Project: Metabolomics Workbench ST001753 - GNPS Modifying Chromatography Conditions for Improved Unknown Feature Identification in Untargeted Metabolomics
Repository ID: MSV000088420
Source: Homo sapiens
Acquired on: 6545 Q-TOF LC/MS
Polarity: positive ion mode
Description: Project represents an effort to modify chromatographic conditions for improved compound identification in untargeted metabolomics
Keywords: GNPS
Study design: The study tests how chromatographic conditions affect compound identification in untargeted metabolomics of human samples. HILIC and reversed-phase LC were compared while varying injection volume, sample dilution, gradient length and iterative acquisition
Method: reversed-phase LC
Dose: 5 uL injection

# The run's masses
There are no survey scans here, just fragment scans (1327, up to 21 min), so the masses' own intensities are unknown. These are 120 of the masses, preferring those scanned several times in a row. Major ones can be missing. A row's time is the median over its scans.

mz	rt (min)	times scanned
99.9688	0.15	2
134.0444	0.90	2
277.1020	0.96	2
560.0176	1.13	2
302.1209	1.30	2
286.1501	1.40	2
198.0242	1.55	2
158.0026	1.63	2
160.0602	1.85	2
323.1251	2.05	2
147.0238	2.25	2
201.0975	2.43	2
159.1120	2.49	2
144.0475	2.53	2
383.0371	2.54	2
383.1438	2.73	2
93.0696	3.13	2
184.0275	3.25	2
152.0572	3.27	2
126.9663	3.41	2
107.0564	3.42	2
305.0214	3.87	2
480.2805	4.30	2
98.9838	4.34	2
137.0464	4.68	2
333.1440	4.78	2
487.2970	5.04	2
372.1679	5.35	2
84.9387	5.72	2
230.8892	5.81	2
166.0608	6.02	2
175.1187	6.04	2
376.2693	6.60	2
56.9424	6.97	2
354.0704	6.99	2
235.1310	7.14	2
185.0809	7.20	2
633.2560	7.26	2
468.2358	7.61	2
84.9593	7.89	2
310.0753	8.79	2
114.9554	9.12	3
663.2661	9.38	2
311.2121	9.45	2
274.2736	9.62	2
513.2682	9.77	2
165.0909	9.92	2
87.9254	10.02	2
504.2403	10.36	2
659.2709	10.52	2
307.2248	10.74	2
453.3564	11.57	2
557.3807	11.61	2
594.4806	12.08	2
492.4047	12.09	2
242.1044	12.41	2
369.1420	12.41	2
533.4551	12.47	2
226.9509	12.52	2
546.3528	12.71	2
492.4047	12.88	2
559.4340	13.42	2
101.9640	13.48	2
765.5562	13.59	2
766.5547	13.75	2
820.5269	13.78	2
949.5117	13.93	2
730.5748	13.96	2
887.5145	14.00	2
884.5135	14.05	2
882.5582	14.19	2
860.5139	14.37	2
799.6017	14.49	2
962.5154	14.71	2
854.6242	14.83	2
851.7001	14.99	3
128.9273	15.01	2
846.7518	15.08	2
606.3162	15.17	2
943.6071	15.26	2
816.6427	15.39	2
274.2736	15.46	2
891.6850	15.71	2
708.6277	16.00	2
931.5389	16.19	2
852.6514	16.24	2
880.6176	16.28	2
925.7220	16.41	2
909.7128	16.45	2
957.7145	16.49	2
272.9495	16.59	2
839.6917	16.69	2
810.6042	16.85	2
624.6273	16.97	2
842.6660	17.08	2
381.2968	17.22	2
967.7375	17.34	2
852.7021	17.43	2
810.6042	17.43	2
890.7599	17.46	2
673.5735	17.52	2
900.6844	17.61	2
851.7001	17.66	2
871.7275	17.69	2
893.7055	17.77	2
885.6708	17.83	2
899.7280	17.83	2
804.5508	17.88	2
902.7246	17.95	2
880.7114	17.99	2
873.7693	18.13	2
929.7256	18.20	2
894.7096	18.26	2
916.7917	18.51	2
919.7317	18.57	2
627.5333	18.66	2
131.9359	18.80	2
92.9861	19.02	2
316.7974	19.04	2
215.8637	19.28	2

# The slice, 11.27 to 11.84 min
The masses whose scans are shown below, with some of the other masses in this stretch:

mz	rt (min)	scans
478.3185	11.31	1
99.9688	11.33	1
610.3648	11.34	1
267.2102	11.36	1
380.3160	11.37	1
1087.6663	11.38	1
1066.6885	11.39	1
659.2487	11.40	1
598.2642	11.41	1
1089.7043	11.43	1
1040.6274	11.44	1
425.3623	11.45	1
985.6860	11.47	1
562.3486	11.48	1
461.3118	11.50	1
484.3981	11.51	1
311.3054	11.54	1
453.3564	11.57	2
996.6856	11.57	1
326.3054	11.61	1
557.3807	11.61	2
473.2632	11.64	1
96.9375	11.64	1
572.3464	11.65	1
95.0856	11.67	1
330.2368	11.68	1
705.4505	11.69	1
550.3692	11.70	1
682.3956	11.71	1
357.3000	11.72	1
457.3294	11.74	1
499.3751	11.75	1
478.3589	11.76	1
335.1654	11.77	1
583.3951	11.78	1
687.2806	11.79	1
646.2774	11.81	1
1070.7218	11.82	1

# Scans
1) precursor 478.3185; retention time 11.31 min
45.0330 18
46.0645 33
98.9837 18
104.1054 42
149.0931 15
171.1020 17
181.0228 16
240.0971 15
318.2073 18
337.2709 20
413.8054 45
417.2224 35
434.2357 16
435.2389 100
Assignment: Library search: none. Formula: undetermined. Small ions: 46.0645 C2H8N+, 45.0330 C2H5O+.

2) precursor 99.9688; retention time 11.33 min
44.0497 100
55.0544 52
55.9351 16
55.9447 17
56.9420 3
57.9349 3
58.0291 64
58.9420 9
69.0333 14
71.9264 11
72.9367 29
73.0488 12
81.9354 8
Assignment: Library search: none. Formula: undetermined.

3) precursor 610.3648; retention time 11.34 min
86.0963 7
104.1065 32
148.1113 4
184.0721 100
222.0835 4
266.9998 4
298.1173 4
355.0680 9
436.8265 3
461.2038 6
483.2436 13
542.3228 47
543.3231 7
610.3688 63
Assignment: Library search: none. Formula: undetermined. Small ions: 104.1065 C5H14NO+, 86.0963 C5H12N+. Commonly read as 104.1065 (choline), though other structures fit.

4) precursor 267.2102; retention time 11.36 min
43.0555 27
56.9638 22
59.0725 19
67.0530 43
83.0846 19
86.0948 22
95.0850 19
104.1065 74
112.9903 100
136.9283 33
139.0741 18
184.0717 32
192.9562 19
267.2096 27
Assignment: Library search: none. Formula: undetermined. Small ions: 104.1065 C5H14NO+, 95.0850 C7H11+, 83.0846 C6H11+. Commonly read as 104.1065 (choline), though other structures fit.

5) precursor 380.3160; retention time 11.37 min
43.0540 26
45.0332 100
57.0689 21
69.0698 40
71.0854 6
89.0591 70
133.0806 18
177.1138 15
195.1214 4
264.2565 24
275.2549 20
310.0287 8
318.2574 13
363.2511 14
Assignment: Tentative composition C23H42NO3+. Estimated probability 0.68.
Assigned peaks:
- 43.0540 = C3H7+
- 45.0332 = C2H5O+
- 57.0689 = C4H9+
- 69.0698 = C5H9+
- 71.0854 = C5H11+

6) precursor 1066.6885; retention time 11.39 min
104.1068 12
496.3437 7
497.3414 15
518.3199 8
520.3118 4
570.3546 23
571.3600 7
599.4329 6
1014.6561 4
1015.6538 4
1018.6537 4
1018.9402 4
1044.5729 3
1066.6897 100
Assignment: Tentative composition C52H104N2NaO14P2+. The selected precursor is its M+1 isotope peak.

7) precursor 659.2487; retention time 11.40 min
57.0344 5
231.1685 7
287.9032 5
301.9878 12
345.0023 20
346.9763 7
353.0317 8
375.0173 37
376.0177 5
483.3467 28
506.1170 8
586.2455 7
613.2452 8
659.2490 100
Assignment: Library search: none. Formula: undetermined. Losses from the precursor: CH2O2 to 613.2452. Small ions: 57.0344 C3H5O+.

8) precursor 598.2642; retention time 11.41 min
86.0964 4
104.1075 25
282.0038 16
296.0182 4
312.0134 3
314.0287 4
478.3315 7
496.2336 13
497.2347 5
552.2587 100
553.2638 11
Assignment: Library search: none. Ranked ion formulas (unconfirmed): C32H40NO10+ 0.53. Top candidate: [M+H]+ of C32H39NO10. If C32H40NO10+: peaks explained: 552.2587 C31H38NO8+, 496.2336 C28H34NO7+, 104.1075 C5H14NO+, 86.0964 C5H12N+. Losses from the precursor: CH2O2 to 552.2587.

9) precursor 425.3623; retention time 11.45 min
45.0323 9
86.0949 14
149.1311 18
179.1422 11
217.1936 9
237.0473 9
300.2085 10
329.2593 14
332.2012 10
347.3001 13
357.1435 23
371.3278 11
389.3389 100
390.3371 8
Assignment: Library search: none. Formula: undetermined. Losses from the precursor: 2 H2O to 389.3389, 3 H2O to 371.3278. Small ions: 45.0323 C2H5O+.

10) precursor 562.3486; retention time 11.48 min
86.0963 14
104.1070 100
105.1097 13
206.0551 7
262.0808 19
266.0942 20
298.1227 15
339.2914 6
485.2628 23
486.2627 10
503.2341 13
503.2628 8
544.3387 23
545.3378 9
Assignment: Tentative composition C26H54NNaO8P+. Estimated probability 0.62.
Assigned peaks:
- 86.0963 = C5H12N+
- 104.1070 = C5H14NO+
- 206.0551 = C5H14NNaO4P+
- 262.0808 = C8H18NNaO5P+
- 544.3387 = C26H52NNaO7P+ (loss of H2O)

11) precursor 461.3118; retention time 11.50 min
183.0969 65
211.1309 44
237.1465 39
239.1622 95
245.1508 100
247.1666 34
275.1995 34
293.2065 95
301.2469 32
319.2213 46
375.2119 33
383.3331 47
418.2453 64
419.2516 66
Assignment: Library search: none. Formula: undetermined.

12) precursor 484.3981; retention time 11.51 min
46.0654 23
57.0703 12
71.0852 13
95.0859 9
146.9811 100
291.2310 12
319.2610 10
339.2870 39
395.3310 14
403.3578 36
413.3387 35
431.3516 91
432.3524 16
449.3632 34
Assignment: Tentative composition C28H54NO5+. Estimated probability 0.54.
Assigned peaks:
- 46.0654 = C2H8N+
- 57.0703 = C4H9+
- 71.0852 = C5H11+
- 95.0859 = C7H11+
- 339.2870 = C21H39O3+ (loss of C7H15NO2)
- 395.3310 = C28H43O+
- 403.3578 = C27H47O2+
- 413.3387 = C28H45O2+
- 431.3516 = C28H47O3+ (loss of 2 H2O + NH3)
- 449.3632 = C28H49O4+ (loss of H2O + NH3)

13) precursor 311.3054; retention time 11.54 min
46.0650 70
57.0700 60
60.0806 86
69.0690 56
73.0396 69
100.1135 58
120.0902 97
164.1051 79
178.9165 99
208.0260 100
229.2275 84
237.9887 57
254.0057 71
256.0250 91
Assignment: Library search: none. Formula: undetermined. Small ions: 73.0396 C2H5N2O+, 69.0690 C5H9+, 60.0806 C3H10N+, 57.0700 C4H9+, 46.0650 C2H8N+.

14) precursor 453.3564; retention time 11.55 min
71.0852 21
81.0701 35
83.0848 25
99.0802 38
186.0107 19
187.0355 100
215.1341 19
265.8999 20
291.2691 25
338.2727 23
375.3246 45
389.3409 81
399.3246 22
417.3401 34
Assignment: Tentative composition C27H49O5+.

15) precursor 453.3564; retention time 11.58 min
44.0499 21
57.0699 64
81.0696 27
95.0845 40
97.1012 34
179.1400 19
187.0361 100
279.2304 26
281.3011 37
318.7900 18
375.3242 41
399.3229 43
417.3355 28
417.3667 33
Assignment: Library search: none. Formula: undetermined. Losses from the precursor: 2 H2O to 417.3355, 3 H2O to 399.3229. Small ions: 97.1012 C7H13+, 81.0696 C6H9+, 57.0699 C4H9+, 44.0499 C2H6N+.

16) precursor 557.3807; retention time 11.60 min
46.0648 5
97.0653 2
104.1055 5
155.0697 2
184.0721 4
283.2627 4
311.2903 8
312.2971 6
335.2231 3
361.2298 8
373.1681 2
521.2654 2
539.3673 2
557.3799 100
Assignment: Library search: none. Formula: undetermined. Losses from the precursor: H2O to 539.3673. Small ions: 97.0653 C6H9O+, 46.0648 C2H8N+.

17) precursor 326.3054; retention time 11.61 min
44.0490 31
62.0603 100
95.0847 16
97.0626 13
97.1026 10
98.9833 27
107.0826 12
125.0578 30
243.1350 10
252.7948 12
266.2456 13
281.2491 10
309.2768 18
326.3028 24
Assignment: Lipid: NAE 18:1 (C20H39NO2, [M+H]+).
Assigned peaks:
- 44.0490 = C2H6N+
- 62.0603 = C2H8NO+
- 95.0847 = C7H11+
- 266.2456 = C17H32NO+ (loss of C3H8O)
- 281.2491 = C18H33O2+ (loss of C2H7N)
- 309.2768 = C20H37O2+ (loss of NH3)
- 326.3028 = precursor

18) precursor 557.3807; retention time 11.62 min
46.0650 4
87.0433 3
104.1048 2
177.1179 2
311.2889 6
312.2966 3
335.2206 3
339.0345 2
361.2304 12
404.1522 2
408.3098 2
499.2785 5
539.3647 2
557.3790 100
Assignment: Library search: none. Formula: undetermined. Small ions: 87.0433 C4H7O2+, 46.0650 C2H8N+.

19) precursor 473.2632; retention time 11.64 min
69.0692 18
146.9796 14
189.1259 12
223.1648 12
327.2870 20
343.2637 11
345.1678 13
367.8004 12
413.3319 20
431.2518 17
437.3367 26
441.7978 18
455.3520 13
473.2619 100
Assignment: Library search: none. Formula: undetermined. Losses from the precursor: C2H2O to 431.2518. Small ions: 69.0692 C5H9+.

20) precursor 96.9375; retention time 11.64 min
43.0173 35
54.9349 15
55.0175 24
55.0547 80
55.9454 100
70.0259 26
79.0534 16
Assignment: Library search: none. Formula: undetermined.

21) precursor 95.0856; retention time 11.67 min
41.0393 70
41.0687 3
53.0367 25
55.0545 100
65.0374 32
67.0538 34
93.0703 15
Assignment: The ion is C7H11+. Estimated probability 1.00.
Assigned peaks:
- 41.0393 = C3H5+ (loss of C4H6)
- 55.0545 = C4H7+ (loss of C3H4)
- 65.0374 = C5H5+ (loss of C2H6)
- 67.0538 = C5H7+ (loss of C2H4)

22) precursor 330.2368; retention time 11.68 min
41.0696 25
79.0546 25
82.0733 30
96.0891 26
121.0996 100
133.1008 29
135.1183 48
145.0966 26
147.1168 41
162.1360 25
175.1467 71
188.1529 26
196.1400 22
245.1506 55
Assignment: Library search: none. Formula: undetermined. Small ions: 145.0966 C6H13N2O2+, 79.0546 C6H7+.

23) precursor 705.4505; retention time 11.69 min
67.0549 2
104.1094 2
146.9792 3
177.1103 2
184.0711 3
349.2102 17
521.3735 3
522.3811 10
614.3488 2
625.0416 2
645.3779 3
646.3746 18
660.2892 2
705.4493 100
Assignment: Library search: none. Formula: undetermined. Losses from the precursor: C3H9N to 646.3746. Small ions: 67.0549 C5H7+.

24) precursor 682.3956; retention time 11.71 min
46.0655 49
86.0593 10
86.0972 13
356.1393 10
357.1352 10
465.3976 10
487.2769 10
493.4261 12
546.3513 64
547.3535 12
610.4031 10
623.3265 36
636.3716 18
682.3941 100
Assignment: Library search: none. Formula: undetermined. Small ions: 86.0972 C5H12N+, 86.0593 C4H8NO+, 46.0655 C2H8N+.

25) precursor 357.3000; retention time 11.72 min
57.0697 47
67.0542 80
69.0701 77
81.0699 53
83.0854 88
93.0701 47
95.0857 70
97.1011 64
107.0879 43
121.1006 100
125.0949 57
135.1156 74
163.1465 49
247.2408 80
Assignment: C21H40O4, [M+H]+: MG 18:1 or an isomer (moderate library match).
Assigned peaks:
- 57.0697 = C4H9+
- 67.0542 = C5H7+
- 69.0701 = C5H9+
- 81.0699 = C6H9+
- 83.0854 = C6H11+
- 93.0701 = C7H9+
- 95.0857 = C7H11+
- 97.1011 = C7H13+
- 121.1006 = C9H13+
- 125.0949 = C8H13O+
- 135.1156 = C10H15+
- 247.2408 = C18H31+

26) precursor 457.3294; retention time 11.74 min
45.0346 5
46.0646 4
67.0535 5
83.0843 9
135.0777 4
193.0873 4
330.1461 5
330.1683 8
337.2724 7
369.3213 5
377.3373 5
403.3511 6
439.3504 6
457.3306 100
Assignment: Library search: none. Formula: undetermined. Small ions: 83.0843 C6H11+, 46.0646 C2H8N+, 45.0346 C2H5O+.

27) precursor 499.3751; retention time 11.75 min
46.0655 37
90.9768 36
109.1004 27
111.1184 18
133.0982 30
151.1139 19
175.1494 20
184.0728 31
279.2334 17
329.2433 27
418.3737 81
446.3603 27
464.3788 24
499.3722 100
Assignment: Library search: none. Formula: undetermined. Small ions: 46.0655 C2H8N+.

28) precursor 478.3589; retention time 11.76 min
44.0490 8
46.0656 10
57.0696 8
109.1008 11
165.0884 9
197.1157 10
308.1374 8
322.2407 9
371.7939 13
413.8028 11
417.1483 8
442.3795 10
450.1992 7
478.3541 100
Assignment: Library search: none. Formula: undetermined. Losses from the precursor: HCl to 442.3795. Small ions: 109.1008 C8H13+, 57.0696 C4H9+, 46.0656 C2H8N+, 44.0490 C2H6N+.

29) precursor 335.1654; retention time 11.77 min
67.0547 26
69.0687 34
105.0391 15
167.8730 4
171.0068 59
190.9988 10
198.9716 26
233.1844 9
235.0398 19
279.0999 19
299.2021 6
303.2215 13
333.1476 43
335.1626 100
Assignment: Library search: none. Ranked ion formulas (unconfirmed): C22H23O3+ 0.78. If C22H23O3+: assigned ions: 279.0999 C18H15O3+, 69.0687 C5H9+, 67.0547 C5H7+.

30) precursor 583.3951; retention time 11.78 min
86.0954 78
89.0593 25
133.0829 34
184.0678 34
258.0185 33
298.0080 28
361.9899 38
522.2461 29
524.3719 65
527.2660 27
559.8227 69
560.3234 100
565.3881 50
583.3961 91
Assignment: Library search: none. Formula: undetermined. Small ions: 89.0593 C4H9O2+, 86.0954 C5H12N+. Commonly read as 89.0593 (polyethylene glycol unit), 86.0954 (leucine or isoleucine immonium), though other structures fit.

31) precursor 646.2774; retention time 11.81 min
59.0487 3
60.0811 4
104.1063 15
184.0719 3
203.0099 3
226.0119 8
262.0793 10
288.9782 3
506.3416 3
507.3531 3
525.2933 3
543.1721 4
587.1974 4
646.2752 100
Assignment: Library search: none. Formula: undetermined. Small ions: 104.1063 C5H14NO+, 60.0811 C3H10N+, 59.0487 C3H7O+. Commonly read as 104.1063 (choline), though other structures fit.

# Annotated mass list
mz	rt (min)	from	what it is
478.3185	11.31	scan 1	no label
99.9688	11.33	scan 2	no label
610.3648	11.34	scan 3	no label
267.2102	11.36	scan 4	no label
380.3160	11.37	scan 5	tentatively C23H42NO3+
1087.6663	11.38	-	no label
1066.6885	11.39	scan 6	perhaps an isotope peak of C52H104N2NaO14P2+
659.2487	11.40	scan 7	no label
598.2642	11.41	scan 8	no label
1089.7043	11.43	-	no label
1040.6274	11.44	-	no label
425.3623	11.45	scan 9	no label
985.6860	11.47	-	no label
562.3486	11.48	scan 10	tentatively C26H54NNaO8P+
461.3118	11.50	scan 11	no label
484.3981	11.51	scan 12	tentatively C28H54NO5+
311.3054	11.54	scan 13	no label
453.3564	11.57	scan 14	tentatively C27H49O5+
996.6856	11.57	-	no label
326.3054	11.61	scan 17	NAE 18:1, C20H39NO2 [M+H]+
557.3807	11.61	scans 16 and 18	no label
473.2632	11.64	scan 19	no label
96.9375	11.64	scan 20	no label
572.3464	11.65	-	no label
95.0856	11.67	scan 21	C7H11+
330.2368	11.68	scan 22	no label
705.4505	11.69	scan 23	no label
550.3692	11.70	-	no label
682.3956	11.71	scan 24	no label
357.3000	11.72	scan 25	tentatively MG 18:1 or an isomer, C21H40O4 [M+H]+
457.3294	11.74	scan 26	no label
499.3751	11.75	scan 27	no label
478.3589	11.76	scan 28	no label
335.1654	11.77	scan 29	no label
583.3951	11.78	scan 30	no label
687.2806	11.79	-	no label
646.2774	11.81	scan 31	no label
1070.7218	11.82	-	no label